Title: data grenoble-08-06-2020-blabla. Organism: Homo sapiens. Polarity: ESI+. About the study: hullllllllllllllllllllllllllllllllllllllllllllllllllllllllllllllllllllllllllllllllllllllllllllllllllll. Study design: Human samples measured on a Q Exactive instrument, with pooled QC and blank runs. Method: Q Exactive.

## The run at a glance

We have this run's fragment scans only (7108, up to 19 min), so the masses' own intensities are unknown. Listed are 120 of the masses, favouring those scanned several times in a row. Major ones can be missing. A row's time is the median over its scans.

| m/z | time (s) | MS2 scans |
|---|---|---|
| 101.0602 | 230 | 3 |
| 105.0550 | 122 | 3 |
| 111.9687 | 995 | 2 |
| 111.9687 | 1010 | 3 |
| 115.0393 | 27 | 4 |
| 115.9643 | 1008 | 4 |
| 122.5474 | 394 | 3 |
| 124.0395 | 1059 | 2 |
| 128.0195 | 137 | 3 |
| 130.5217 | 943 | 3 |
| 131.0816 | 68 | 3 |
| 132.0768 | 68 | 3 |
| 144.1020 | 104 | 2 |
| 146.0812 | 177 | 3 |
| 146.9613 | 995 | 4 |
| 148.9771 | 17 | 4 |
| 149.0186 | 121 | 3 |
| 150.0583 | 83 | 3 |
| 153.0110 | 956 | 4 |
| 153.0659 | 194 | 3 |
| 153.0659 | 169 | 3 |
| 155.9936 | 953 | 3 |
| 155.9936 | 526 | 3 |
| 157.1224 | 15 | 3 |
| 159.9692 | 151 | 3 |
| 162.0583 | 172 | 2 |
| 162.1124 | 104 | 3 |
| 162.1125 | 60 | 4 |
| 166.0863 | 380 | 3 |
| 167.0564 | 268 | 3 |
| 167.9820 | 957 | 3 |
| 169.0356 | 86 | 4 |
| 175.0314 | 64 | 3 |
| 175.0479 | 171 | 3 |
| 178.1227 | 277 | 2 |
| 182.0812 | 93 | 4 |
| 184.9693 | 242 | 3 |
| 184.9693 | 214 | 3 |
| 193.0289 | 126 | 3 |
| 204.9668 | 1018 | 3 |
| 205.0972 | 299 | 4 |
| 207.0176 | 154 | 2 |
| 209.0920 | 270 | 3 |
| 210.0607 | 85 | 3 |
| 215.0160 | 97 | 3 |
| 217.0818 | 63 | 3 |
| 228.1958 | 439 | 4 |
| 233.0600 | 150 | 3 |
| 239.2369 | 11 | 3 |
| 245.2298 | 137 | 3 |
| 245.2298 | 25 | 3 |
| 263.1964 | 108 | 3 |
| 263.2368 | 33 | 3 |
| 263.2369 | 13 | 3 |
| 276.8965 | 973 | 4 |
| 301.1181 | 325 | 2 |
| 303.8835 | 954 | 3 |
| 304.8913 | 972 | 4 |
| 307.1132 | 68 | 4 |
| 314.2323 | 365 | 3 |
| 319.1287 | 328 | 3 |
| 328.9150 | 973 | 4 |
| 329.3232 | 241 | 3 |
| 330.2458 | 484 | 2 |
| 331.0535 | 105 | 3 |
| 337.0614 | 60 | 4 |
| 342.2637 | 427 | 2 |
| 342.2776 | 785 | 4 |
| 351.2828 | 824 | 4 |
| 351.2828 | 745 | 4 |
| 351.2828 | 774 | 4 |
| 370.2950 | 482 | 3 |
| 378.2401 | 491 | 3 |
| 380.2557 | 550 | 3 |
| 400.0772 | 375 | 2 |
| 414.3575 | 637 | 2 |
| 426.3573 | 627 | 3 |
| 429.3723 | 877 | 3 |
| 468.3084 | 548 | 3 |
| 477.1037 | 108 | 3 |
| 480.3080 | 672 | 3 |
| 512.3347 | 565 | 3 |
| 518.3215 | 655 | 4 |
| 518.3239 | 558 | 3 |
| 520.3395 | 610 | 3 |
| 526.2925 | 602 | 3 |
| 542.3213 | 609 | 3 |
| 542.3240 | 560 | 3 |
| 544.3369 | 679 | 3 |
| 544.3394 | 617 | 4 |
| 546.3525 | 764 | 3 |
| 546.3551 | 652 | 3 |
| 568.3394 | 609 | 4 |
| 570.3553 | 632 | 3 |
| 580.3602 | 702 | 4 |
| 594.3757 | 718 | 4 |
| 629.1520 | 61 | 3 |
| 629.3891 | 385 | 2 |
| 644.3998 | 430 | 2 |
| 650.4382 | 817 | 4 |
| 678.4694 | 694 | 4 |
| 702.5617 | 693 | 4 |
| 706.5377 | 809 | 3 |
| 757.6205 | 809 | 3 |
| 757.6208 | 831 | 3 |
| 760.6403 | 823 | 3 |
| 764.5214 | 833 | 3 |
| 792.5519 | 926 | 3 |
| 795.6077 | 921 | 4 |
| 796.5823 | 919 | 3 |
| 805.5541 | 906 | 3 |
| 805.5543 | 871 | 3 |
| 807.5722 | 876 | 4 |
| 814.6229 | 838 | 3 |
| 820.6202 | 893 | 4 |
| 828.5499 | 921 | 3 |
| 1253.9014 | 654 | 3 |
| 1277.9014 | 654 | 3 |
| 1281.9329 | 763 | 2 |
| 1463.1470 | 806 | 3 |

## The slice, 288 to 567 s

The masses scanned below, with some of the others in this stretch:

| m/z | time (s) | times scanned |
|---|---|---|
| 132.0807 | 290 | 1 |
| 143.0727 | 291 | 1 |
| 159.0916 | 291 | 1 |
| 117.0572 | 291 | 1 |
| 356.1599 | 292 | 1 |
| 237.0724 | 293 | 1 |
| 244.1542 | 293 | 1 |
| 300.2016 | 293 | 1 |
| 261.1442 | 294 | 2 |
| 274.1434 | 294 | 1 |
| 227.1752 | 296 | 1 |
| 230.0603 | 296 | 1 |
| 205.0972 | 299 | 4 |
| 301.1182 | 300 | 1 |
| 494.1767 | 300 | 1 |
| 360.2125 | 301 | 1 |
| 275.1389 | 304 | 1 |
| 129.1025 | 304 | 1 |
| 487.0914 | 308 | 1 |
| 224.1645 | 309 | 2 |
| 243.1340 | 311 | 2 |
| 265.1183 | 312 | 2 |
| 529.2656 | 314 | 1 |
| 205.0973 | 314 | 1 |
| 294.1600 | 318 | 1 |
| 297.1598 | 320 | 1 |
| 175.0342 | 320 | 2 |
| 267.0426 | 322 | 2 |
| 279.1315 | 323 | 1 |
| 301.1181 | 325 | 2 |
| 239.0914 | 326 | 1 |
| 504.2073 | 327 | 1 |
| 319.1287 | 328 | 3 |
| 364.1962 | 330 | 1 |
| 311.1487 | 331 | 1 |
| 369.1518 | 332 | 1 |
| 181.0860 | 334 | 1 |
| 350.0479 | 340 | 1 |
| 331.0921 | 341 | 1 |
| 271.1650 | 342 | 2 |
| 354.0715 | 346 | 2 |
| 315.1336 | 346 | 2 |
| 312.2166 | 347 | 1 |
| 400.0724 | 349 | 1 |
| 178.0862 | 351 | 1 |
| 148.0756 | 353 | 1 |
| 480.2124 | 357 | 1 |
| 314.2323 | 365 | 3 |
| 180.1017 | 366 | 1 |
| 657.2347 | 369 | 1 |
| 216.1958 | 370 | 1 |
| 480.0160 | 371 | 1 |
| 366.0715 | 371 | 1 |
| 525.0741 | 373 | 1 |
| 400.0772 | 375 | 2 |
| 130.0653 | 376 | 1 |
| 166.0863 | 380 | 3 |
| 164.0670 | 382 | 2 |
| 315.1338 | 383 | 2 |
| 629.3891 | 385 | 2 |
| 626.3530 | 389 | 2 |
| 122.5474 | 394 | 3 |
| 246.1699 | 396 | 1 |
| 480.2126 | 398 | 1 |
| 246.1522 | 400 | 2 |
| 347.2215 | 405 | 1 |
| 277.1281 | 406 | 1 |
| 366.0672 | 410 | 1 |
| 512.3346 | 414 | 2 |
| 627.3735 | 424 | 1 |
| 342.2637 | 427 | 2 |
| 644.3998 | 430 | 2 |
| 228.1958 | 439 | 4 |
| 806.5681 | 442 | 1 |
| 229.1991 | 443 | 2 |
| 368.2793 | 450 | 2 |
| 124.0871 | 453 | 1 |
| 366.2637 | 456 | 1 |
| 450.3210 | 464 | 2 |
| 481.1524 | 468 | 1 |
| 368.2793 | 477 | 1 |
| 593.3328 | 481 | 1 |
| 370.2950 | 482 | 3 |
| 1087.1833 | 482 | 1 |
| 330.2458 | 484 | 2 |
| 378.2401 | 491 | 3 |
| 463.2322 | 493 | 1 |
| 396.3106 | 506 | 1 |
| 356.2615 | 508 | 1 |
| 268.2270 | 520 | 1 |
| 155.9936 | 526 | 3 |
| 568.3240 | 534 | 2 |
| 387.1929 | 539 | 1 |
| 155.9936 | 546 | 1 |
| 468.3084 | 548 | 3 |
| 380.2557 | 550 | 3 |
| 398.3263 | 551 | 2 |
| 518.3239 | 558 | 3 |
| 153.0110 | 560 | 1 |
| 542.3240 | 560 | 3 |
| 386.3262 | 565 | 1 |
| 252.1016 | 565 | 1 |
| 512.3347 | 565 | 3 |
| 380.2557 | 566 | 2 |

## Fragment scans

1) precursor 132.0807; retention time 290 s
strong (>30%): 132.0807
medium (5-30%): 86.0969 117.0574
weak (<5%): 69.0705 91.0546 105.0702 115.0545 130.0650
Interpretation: Composition C9H10N+; not identified further. Class: Indoles and derivatives.
Annotated peaks:
m/z 91.0546 C7H7+ loss of C2H3N
m/z 105.0702 C8H9+ loss of HCN
m/z 115.0545 C9H7+ loss of NH3
m/z 117.0574 C8H7N+•
m/z 132.0807 C9H10N+ precursor

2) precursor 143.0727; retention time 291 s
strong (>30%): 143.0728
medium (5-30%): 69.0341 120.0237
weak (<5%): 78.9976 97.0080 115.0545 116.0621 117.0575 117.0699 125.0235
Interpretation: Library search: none. No confident formula. Mass differences fit HCN to 116.0621. Fragments with one fitting formula: 115.0545 C9H7+, 69.0341 C4H5O+.

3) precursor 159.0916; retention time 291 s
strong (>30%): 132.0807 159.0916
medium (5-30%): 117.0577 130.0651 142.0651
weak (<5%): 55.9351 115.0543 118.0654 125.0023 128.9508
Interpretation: C10H11N2+; most likely C10H10N2 as [M+H]+. No structure assigned.
Structure candidates for C10H10N2 [M+H]+, most likely first:
1,2,3,4-tetrahydropyrrolo[2,3-b]indole, c1ccc2c3c([nH]c2c1)NCC3 (0.15)
other (0.85)
Annotated peaks:
m/z 115.0543 C9H7+ loss of CH4N2
m/z 130.0651 C9H8N+ loss of CH3N
m/z 132.0807 C9H10N+ loss of HCN
m/z 142.0651 C10H8N+ loss of NH3
m/z 159.0916 C10H11N2+ precursor

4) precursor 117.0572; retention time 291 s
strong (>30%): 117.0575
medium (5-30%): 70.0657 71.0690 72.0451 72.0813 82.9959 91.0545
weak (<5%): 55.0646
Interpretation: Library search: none. No confident formula.

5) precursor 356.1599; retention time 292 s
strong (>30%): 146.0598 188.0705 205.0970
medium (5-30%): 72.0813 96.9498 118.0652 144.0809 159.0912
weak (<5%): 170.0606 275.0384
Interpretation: Best ion formula, uncertain: C19H22N3O4+.
Structure candidates for C19H21N3O4 [M+H]+, most likely first:
Cc1noc(C)c1CCC(=O)NC(Cc1c[nH]c2ccccc12)C(=O)O (0.20)
Cc1ncc(CO)c(CNC(Cc2c[nH]c3ccccc23)C(=O)O)c1O (0.04)
other (0.76)
Annotated peaks:
m/z 72.0813 C4H10N+
m/z 118.0652 C8H8N+
m/z 144.0809 C10H10N+
m/z 146.0598 C9H8NO+
m/z 188.0705 C11H10NO2+
m/z 205.0970 C11H13N2O2+

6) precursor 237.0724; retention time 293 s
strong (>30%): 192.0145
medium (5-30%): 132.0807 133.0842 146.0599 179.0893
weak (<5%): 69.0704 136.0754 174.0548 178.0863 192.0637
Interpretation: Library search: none. No confident formula. Mass differences fit C2H7N to 192.0145.

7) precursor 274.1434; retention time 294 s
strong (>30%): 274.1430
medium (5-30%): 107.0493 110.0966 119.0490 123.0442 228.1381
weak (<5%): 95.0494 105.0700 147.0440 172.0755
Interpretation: Composition C16H20NO3+; not identified further.
Annotated peaks:
m/z 95.0494 C6H7O+
m/z 105.0700 C8H9+
m/z 107.0493 C7H7O+
m/z 110.0966 C7H12N+
m/z 119.0490 C8H7O+
m/z 123.0442 C7H7O2+
m/z 147.0440 C9H7O2+
m/z 172.0755 C11H10NO+
m/z 228.1381 C15H18NO+ loss of CH2O2
m/z 274.1430 C16H20NO3+ precursor

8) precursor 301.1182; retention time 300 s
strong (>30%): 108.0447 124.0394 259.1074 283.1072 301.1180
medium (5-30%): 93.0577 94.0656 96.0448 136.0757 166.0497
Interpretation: C16H17N2O4+; most likely C16H16N2O4 as [M+H]+. No structure assigned. Class: Benzene and substituted derivatives.
Structure candidates for C16H16N2O4 [M+H]+, most likely first:
N-[4-(5-acetamido-2-hydroxyphenoxy)phenyl]acetamide, CC(=O)Nc1ccc(Oc2cc(NC(C)=O)ccc2O)cc1 (0.17)
N-[4-(4-acetamido-2-hydroxyphenoxy)phenyl]acetamide, CC(=O)Nc1ccc(Oc2ccc(NC(C)=O)cc2O)cc1 (0.13)
CC(=O)Nc1ccc(Oc2ccc(NC(C)=O)c(O)c2)cc1 (in silico) (0.03)
other (0.67)
Annotated peaks:
m/z 94.0656 C6H8N+
m/z 96.0448 C5H6NO+
m/z 108.0447 C6H6NO+
m/z 124.0394 C6H6NO2+
m/z 136.0757 C8H10NO+
m/z 166.0497 C8H8NO3+
m/z 301.1180 C16H17N2O4+ precursor

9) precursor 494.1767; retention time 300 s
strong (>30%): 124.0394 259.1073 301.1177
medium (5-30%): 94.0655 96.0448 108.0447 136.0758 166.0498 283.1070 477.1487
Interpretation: Best ion formula, uncertain: C22H28N3O10+.

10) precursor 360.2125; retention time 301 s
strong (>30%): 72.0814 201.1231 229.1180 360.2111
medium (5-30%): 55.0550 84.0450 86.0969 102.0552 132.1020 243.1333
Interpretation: C16H30N3O6+; most likely C16H29N3O6 as [M+H]+. No structure assigned.
Annotated peaks:
m/z 55.0550 C4H7+
m/z 72.0814 C4H10N+
m/z 84.0450 C4H6NO+
m/z 86.0969 C5H12N+
m/z 102.0552 C4H8NO2+
m/z 132.1020 C6H14NO2+
m/z 201.1231 C9H17N2O3+
m/z 229.1180 C10H17N2O4+
m/z 360.2111 C16H30N3O6+ precursor

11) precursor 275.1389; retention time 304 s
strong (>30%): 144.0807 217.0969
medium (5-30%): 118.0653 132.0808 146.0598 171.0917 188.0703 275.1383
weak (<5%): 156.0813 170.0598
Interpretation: C15H19N2O3+; most likely C15H18N2O3 as [M+H]+. No structure assigned. Class: Carboxylic acids and derivatives.
Structure candidates for C15H18N2O3 [M+H]+, most likely first:
CC(=O)CCNC(Cc1c[nH]c2ccccc12)C(=O)O (in silico) (0.21)
other (0.79)
Annotated peaks:
m/z 118.0653 C8H8N+
m/z 132.0808 C9H10N+
m/z 144.0807 C10H10N+
m/z 146.0598 C9H8NO+
m/z 171.0917 C11H11N2+
m/z 188.0703 C11H10NO2+ loss of C4H9NO
m/z 217.0969 C12H13N2O2+ loss of C3H6O
m/z 275.1383 C15H19N2O3+ precursor

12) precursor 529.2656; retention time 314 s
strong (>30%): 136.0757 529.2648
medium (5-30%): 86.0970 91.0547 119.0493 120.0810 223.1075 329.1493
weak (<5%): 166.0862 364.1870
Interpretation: C27H37N4O7+; most likely C27H36N4O7 as [M+H]+. No structure assigned. Class: Polypeptides.
Structure candidates for C27H36N4O7 [M+H]+, most likely first:
CC(C)CC(N)C(=O)NC(CO)C(=O)NC(Cc1ccc(O)cc1)C(=O)NC(Cc1ccccc1)C(=O)O (in silico) (0.17)
other (0.83)
Annotated peaks:
m/z 86.0970 C5H12N+
m/z 91.0547 C7H7+
m/z 119.0493 C8H7O+
m/z 120.0810 C8H10N+
m/z 136.0757 C8H10NO+
m/z 166.0862 C9H12NO2+
m/z 223.1075 C11H15N2O3+
m/z 529.2648 C27H37N4O7+ precursor

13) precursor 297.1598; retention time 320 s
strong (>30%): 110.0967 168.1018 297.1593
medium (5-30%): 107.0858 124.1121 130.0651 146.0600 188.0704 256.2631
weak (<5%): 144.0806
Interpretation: Composition C18H21N2O2+; not identified further.
Annotated peaks:
m/z 107.0858 C8H11+
m/z 110.0967 C7H12N+
m/z 124.1121 C8H14N+
m/z 130.0651 C9H8N+
m/z 144.0806 C10H10N+
m/z 146.0600 C9H8NO+
m/z 168.1018 C9H14NO2+
m/z 188.0704 C11H10NO2+
m/z 297.1593 C18H21N2O2+ precursor

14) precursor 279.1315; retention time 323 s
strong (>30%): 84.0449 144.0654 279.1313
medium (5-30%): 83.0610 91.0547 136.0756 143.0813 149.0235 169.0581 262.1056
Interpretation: Best ion formula, uncertain: C12H20N2NaO4+. This ion alone may not settle the call.
Annotated peaks:
m/z 83.0610 C4H7N2+
m/z 84.0449 C4H6NO+
m/z 91.0547 C7H7+
m/z 136.0756 C8H10NO+
m/z 143.0813 C6H11N2O2+
m/z 144.0654 C6H10NO3+
m/z 149.0235 C8H5O3+
m/z 169.0581 C5H10N2NaO3+
m/z 262.1056 C12H17NNaO4+ loss of NH3
m/z 279.1313 C12H20N2NaO4+ precursor

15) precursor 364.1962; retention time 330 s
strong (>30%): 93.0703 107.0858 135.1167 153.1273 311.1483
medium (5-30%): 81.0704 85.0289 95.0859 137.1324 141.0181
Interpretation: C16H30NO8+; most likely C16H26O8 as [M+NH4]+. No structure assigned.
Annotated peaks:
m/z 81.0704 C6H9+
m/z 85.0289 C4H5O2+
m/z 93.0703 C7H9+
m/z 95.0859 C7H11+
m/z 107.0858 C8H11+
m/z 135.1167 C10H15+
m/z 137.1324 C10H17+
m/z 141.0181 C6H5O4+
m/z 153.1273 C10H17O+

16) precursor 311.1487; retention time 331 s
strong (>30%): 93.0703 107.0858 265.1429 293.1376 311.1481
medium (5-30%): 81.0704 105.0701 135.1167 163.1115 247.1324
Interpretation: Appears at about the same time as scan 15, and together they fit one molecule, C16H26O8, as [M+NH4]+ there and [M+H-2H2O]+ here. That would make the ion C16H23O6+.
Structure candidates for C16H22O6 [M+H]+, most likely first:
CC1=C(C(=O)O)OC2OC3(C)CCC4C(C)CCC1C24OO3 (0.18)
CC1CCC2C(C3CO3)C(=O)OC3OC4(C)CCC1C32OO4 (0.09)
other (0.73)
Annotated peaks:
m/z 81.0704 C6H9+
m/z 93.0703 C7H9+
m/z 105.0701 C8H9+
m/z 107.0858 C8H11+
m/z 135.1167 C10H15+
m/z 163.1115 C11H15O+
m/z 311.1481 C16H23O6+ precursor

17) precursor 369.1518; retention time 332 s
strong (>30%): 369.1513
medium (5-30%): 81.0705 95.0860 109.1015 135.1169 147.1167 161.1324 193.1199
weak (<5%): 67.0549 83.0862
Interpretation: Appears at about the same time as scan 15, and the two masses fit one molecule, C16H26O8, as [M+NH4]+ there and [M+Na]+ here. That would make the ion C16H26NaO8+.
Annotated peaks:
m/z 67.0549 C5H7+
m/z 81.0705 C6H9+
m/z 83.0862 C6H11+
m/z 95.0860 C7H11+
m/z 109.1015 C8H13+
m/z 135.1169 C10H15+
m/z 147.1167 C11H15+
m/z 161.1324 C12H17+
m/z 193.1199 C10H18NaO2+
m/z 369.1513 C16H26NaO8+ precursor

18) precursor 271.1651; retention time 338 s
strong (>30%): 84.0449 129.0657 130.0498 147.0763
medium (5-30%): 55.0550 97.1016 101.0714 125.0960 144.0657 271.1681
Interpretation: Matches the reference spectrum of FA 8:1 amide of glutamine: C13H22N2O4, ion [M+H]+. The chain is known only by its carbons and double bonds. (N-acyl amide).
Annotated peaks:
m/z 55.0550 C4H7+
m/z 84.0449 C4H6NO+
m/z 97.1016 C7H13+
m/z 101.0714 C4H9N2O+
m/z 125.0960 C8H13O+
m/z 129.0657 C5H9N2O2+
m/z 130.0498 C5H8NO3+
m/z 147.0763 C5H11N2O3+
m/z 271.1681 C13H23N2O4+ precursor

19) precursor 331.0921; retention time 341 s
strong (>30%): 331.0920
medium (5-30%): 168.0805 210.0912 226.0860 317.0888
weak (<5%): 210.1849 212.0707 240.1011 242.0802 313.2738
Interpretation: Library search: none. No confident formula.

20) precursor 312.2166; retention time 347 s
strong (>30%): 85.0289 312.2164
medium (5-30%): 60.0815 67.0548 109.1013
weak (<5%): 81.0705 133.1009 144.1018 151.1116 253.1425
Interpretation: Composition C17H30NO4+; not identified further. Class: Fatty Acyls.
Annotated peaks:
m/z 60.0815 C3H10N+
m/z 67.0548 C5H7+
m/z 85.0289 C4H5O2+
m/z 109.1013 C8H13+
m/z 312.2164 C17H30NO4+ precursor

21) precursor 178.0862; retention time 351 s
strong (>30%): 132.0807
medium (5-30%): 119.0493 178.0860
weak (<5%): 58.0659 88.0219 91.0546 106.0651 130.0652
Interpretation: C10H12NO2+; most likely C10H11NO2 as [M+H]+. No structure assigned.
Structure candidates for C10H11NO2 [M+H]+, most likely first:
1,2,3,4-Tetrahydroisoquinoline-3-carboxylic acid, O=C(O)C1Cc2ccccc2CN1 (0.12)
O=C(O)C1NCCc2ccccc21 (0.03)
other (0.85)
Annotated peaks:
m/z 119.0493 C8H7O+ loss of C2H5NO
m/z 132.0807 C9H10N+ loss of CH2O2
m/z 178.0860 C10H12NO2+ precursor

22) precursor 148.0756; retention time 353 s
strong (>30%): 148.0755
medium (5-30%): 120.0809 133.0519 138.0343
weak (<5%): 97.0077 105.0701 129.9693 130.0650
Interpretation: C9H10NO+; most likely C9H9NO as [M+H]+. No structure assigned. Class: Indoles and derivatives.
Structure candidates for C9H9NO [M+H]+, most likely first:
3-methyl-2-oxindole, CC1C(O)=Nc2ccccc21 (0.24)
3-methyl-1H-indol-5-ol, Cc1c[nH]c2ccc(O)cc12 (0.04)
other (0.72)
Annotated peaks:
m/z 105.0701 C8H9+ loss of HNCO
m/z 120.0809 C8H10N+ loss of CO
m/z 130.0650 C9H8N+ loss of H2O
m/z 133.0519 C8H7NO+•
m/z 148.0755 C9H10NO+ precursor

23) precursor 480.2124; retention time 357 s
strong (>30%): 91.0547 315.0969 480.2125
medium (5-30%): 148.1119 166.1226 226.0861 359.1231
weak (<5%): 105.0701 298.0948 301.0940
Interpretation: Putatively Nicardipine (C26H29N3O6, [M+H]+): COC(=O)C1=C(C)NC(C)=C(C(=O)OCCN(C)Cc2ccccc2)C1c1cccc([N+](=O)[O-])c1 Ambiguous: COC(=O)C1=C(C)N=C(C)C(C(=O)OCCN(C)Cc2ccccc2)C1c1cccc([N+](=O)[O-])c1 fits too. Class: Organoheterocyclic compounds > Pyridines and derivatives.
Annotated peaks:
m/z 91.0547 C7H7+
m/z 105.0701 C8H9+
m/z 148.1119 C10H14N+
m/z 166.1226 C10H16NO+
m/z 226.0861 C14H12NO2+
m/z 480.2125 C26H30N3O6+ precursor

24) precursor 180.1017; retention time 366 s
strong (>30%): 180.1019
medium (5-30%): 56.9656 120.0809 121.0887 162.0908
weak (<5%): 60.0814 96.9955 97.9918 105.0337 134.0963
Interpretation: Composition C10H14NO2+; not identified further.
Annotated peaks:
m/z 60.0814 C3H10N+
m/z 105.0337 C7H5O+ loss of C3H9NO
m/z 120.0809 C8H10N+ loss of C2H4O2
m/z 121.0887 C8H11N+•
m/z 134.0963 C9H12N+ loss of CH2O2
m/z 180.1019 C10H14NO2+ precursor

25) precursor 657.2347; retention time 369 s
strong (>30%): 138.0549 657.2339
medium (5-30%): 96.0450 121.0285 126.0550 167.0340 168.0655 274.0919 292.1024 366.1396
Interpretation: Putatively 3'-SLN (C25H42N2O19, [M+H-H2O]+): C1(C(O)C(O)CO)OC(OC2C(O)C(CO)OC(OC3C(CO)OC(O)C(NC(C)=O)C3O)C2O)(C(=O)O)CC(O)C1NC(C)=O Stereochemistry is not determined. (Organic oxygen compounds > Organooxygen compounds).
Annotated peaks:
m/z 96.0450 C5H6NO+
m/z 121.0285 C7H5O2+
m/z 126.0550 C6H8NO2+
m/z 138.0549 C7H8NO2+
m/z 167.0340 C8H7O4+
m/z 168.0655 C8H10NO3+
m/z 657.2339 C25H41N2O18+ precursor

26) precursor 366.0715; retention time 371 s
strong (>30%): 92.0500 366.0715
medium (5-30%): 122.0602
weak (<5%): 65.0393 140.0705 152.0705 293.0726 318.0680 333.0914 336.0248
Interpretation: Composition C16H14F2N3O3S+; not identified further. Class: Benzimidazoles.
Annotated peaks:
m/z 122.0602 C7H8NO+
m/z 140.0705 C7H10NO2+
m/z 152.0705 C8H10NO2+
m/z 366.0715 C16H14F2N3O3S+ precursor

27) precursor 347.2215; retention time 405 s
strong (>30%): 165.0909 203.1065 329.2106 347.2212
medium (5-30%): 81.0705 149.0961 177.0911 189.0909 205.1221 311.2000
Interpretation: C21H31O4+; most likely C21H30O4 as [M+H]+. No structure assigned.
Structure candidates for C21H30O4 [M+H]+, most likely first:
Cc1c(C)c2c(c(C)c1O)C=CC(C)(CCCC(C)CCC(=O)O)O2 (in silico) (0.13)
other (0.87)
Annotated peaks:
m/z 81.0705 C6H9+
m/z 149.0961 C10H13O+
m/z 165.0909 C10H13O2+
m/z 177.0911 C11H13O2+
m/z 189.0909 C12H13O2+
m/z 203.1065 C13H15O2+
m/z 205.1221 C13H17O2+
m/z 347.2212 C21H31O4+ precursor

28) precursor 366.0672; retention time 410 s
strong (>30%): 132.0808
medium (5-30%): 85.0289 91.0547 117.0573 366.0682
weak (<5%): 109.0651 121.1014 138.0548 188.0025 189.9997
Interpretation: [M+H]+, C16H16ClN3O3S, CC1Cc2ccccc2N1NC(=O)c1ccc(Cl)c(S(N)(=O)=O)c1, Indapamide [level 2]. Compound class: Benzene and substituted derivatives.
Annotated peaks:
m/z 91.0547 C7H7+ benzyl/tropylium
m/z 109.0651 C7H9O+
m/z 117.0573 C8H7N+•
m/z 132.0808 C9H10N+ from *N1c2ccccc2CC1C
m/z 366.0682 C16H17ClN3O3S+ precursor

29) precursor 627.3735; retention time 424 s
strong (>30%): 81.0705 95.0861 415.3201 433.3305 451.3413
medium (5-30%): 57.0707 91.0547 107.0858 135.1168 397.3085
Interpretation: Best ion formula, uncertain: C33H55O11+.
Annotated peaks:
m/z 57.0707 C4H9+
m/z 81.0705 C6H9+
m/z 91.0547 C7H7+
m/z 95.0861 C7H11+
m/z 107.0858 C8H11+
m/z 135.1168 C10H15+

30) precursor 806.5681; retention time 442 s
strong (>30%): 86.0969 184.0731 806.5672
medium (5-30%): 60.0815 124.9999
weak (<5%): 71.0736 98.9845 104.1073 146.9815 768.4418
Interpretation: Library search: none. No confident formula. Fragments with one fitting formula: 86.0969 C5H12N+, 60.0815 C3H10N+.

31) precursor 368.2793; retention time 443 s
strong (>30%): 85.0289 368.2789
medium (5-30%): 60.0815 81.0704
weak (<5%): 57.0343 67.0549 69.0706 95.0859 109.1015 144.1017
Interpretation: Lipid: CAR 14:2 (C21H37NO4, [M+H]+). Double-bond position and branching are not determined.
Annotated peaks:
m/z 60.0815 C3H10N+
m/z 81.0704 C6H9+
m/z 85.0289 C4H5O2+
m/z 368.2789 C21H38NO4+ precursor

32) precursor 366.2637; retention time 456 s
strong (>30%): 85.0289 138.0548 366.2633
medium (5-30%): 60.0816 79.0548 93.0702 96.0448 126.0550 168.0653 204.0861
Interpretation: Composition C21H36NO4+; not identified further.
Annotated peaks:
m/z 60.0816 C3H10N+
m/z 79.0548 C6H7+
m/z 85.0289 C4H5O2+
m/z 93.0702 C7H9+
m/z 96.0448 C5H6NO+
m/z 126.0550 C6H8NO2+
m/z 138.0548 C7H8NO2+
m/z 168.0653 C8H10NO3+
m/z 366.2633 C21H36NO4+ precursor

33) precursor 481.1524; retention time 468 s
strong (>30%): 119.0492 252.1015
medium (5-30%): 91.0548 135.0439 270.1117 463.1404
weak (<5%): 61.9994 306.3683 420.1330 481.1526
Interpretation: Composition C26H26ClN2O5+; not identified further.

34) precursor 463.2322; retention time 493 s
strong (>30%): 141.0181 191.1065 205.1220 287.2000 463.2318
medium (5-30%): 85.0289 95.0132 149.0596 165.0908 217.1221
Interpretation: Composition C25H35O8+; not identified further.
Annotated peaks:
m/z 85.0289 C4H5O2+
m/z 95.0132 C5H3O2+
m/z 141.0181 C6H5O4+
m/z 149.0596 C9H9O2+
m/z 165.0908 C10H13O2+
m/z 191.1065 C12H15O2+
m/z 205.1220 C13H17O2+
m/z 217.1221 C14H17O2+
m/z 463.2318 C25H35O8+ precursor

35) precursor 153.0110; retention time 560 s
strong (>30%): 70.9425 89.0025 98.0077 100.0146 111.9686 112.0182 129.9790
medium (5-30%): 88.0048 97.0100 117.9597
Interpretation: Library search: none. No confident formula.

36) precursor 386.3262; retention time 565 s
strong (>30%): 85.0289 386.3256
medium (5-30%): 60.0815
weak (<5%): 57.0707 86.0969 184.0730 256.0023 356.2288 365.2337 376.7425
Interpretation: CAR 15:0, C22H43NO4, [M+H]+; acylcarnitine by its class-specific fragments.
Annotated peaks:
m/z 60.0815 C3H10N+
m/z 85.0289 C4H5O2+
m/z 386.3256 C22H44NO4+ precursor

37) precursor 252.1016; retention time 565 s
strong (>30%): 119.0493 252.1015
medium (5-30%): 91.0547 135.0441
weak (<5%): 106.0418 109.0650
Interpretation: Composition C16H14NO2+; not identified further.
Annotated peaks:
m/z 91.0547 C7H7+
m/z 119.0493 C8H7O+
m/z 135.0441 C8H7O2+
m/z 252.1015 C16H14NO2+ precursor

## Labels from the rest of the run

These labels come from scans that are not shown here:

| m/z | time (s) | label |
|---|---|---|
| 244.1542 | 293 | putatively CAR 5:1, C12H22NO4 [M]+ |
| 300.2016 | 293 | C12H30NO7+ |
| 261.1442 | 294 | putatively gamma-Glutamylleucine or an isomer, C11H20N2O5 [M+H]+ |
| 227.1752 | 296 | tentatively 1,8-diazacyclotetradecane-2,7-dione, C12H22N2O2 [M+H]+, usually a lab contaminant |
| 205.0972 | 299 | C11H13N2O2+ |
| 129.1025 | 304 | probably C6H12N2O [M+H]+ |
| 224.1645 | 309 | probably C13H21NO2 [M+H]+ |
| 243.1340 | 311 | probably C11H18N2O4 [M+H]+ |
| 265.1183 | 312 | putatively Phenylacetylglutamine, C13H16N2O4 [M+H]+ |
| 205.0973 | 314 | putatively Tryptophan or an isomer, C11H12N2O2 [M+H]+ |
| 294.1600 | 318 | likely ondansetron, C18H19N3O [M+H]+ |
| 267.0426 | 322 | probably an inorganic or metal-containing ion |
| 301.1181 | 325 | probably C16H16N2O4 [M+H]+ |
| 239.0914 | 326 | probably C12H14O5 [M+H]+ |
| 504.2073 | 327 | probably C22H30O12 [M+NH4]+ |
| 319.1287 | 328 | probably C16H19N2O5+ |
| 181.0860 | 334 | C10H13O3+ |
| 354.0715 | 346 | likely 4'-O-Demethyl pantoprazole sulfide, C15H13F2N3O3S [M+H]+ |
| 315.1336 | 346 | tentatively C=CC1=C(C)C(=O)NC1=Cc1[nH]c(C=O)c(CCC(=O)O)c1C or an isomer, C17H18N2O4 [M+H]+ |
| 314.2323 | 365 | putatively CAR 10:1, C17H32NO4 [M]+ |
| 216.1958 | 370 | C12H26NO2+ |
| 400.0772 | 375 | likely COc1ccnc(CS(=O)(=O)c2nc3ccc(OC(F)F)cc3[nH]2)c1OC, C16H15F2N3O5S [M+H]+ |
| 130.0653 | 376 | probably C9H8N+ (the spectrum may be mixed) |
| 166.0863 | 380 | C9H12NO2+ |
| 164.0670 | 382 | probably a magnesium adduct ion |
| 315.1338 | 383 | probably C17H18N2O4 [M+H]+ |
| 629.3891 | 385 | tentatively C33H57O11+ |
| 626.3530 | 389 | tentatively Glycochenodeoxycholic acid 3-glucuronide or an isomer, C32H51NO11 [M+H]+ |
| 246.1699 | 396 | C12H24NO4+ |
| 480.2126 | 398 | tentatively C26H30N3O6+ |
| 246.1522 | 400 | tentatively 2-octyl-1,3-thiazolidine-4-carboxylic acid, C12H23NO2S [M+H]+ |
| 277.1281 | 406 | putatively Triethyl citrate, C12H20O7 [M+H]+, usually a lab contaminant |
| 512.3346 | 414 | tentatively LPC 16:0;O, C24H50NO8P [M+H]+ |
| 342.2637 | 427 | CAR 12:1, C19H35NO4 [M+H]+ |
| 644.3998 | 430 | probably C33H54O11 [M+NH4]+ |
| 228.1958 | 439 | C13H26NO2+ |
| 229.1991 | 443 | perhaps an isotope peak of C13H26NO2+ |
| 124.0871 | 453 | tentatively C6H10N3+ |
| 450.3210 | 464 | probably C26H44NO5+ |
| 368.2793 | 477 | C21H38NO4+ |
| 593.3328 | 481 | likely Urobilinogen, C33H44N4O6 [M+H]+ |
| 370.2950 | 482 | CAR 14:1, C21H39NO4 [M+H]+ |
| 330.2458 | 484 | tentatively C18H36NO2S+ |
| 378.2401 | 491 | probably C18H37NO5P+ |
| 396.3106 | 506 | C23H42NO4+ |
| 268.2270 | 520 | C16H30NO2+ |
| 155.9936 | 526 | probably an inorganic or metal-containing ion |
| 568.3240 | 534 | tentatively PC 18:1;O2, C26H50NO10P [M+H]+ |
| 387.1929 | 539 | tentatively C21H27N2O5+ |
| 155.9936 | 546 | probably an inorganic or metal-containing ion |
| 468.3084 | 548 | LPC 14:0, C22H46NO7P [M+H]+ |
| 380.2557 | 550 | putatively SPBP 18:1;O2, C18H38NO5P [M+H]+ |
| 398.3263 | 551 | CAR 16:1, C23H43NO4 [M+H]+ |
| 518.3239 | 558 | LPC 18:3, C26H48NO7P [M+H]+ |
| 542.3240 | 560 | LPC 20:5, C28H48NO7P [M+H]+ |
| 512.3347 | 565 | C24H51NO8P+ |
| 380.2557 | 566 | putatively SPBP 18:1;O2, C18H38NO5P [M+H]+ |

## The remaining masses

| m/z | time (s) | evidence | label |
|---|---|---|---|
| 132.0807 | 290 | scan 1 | C9H10N+ |
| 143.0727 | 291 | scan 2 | no label |
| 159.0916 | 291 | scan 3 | probably C10H10N2 [M+H]+ |
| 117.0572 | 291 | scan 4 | no label |
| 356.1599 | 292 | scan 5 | tentatively C19H22N3O4+ |
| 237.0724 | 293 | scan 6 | no label |
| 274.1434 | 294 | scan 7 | C16H20NO3+ |
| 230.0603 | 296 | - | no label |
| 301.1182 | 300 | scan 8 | probably C16H16N2O4 [M+H]+ |
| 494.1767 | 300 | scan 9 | tentatively C22H28N3O10+ |
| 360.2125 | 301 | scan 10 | probably C16H29N3O6 [M+H]+ |
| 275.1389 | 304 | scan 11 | probably C15H18N2O3 [M+H]+ |
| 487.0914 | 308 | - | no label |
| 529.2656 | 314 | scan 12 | probably C27H36N4O7 [M+H]+ |
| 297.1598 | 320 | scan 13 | C18H21N2O2+ |
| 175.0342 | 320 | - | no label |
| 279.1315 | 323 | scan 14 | tentatively C12H20N2NaO4+ |
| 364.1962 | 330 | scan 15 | probably C16H26O8 [M+NH4]+ |
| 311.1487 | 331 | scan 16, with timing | probably [M+H-2H2O]+ of the molecule that gives 364.1962 (C16H26O8) |
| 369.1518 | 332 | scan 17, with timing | probably [M+Na]+ of the molecule that gives 364.1962 (C16H26O8) |
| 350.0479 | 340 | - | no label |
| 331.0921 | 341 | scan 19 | no label |
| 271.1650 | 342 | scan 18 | putatively FA 8:1 amide of glutamine, C13H22N2O4 [M+H]+ |
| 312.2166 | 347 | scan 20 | C17H30NO4+ |
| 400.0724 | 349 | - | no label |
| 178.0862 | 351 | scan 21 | probably C10H11NO2 [M+H]+ |
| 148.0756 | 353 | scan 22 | probably C9H9NO [M+H]+ |
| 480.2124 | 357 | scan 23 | putatively Nicardipine or an isomer, C26H29N3O6 [M+H]+ |
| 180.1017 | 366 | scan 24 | C10H14NO2+ |
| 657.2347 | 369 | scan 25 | putatively 3'-SLN or an isomer, C25H42N2O19 [M+H-H2O]+ |
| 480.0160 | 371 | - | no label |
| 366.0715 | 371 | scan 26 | C16H14F2N3O3S+ |
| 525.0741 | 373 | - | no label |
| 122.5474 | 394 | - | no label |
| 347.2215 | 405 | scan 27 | probably C21H30O4 [M+H]+ |
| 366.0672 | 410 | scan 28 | putatively Indapamide, C16H16ClN3O3S [M+H]+ |
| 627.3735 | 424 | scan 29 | tentatively C33H55O11+ |
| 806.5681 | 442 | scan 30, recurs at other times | no label (perhaps background, or a peak's tail) |
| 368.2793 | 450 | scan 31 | CAR 14:2, C21H37NO4 [M+H]+ |
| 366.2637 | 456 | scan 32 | C21H36NO4+ |
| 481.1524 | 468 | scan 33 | probably C26H26ClN2O5+ |
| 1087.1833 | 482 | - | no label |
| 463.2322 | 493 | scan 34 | C25H35O8+ |
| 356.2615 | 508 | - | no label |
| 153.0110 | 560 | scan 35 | no label |
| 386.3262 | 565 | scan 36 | CAR 15:0, C22H43NO4 [M+H]+ |
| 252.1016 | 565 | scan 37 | C16H14NO2+ |

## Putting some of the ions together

- At 330 s, 3 masses probably come from one molecule, C16H26O8: 364.1962 [M+NH4]+, 369.1518 [M+Na]+ and 311.1487 [M+H-2H2O]+.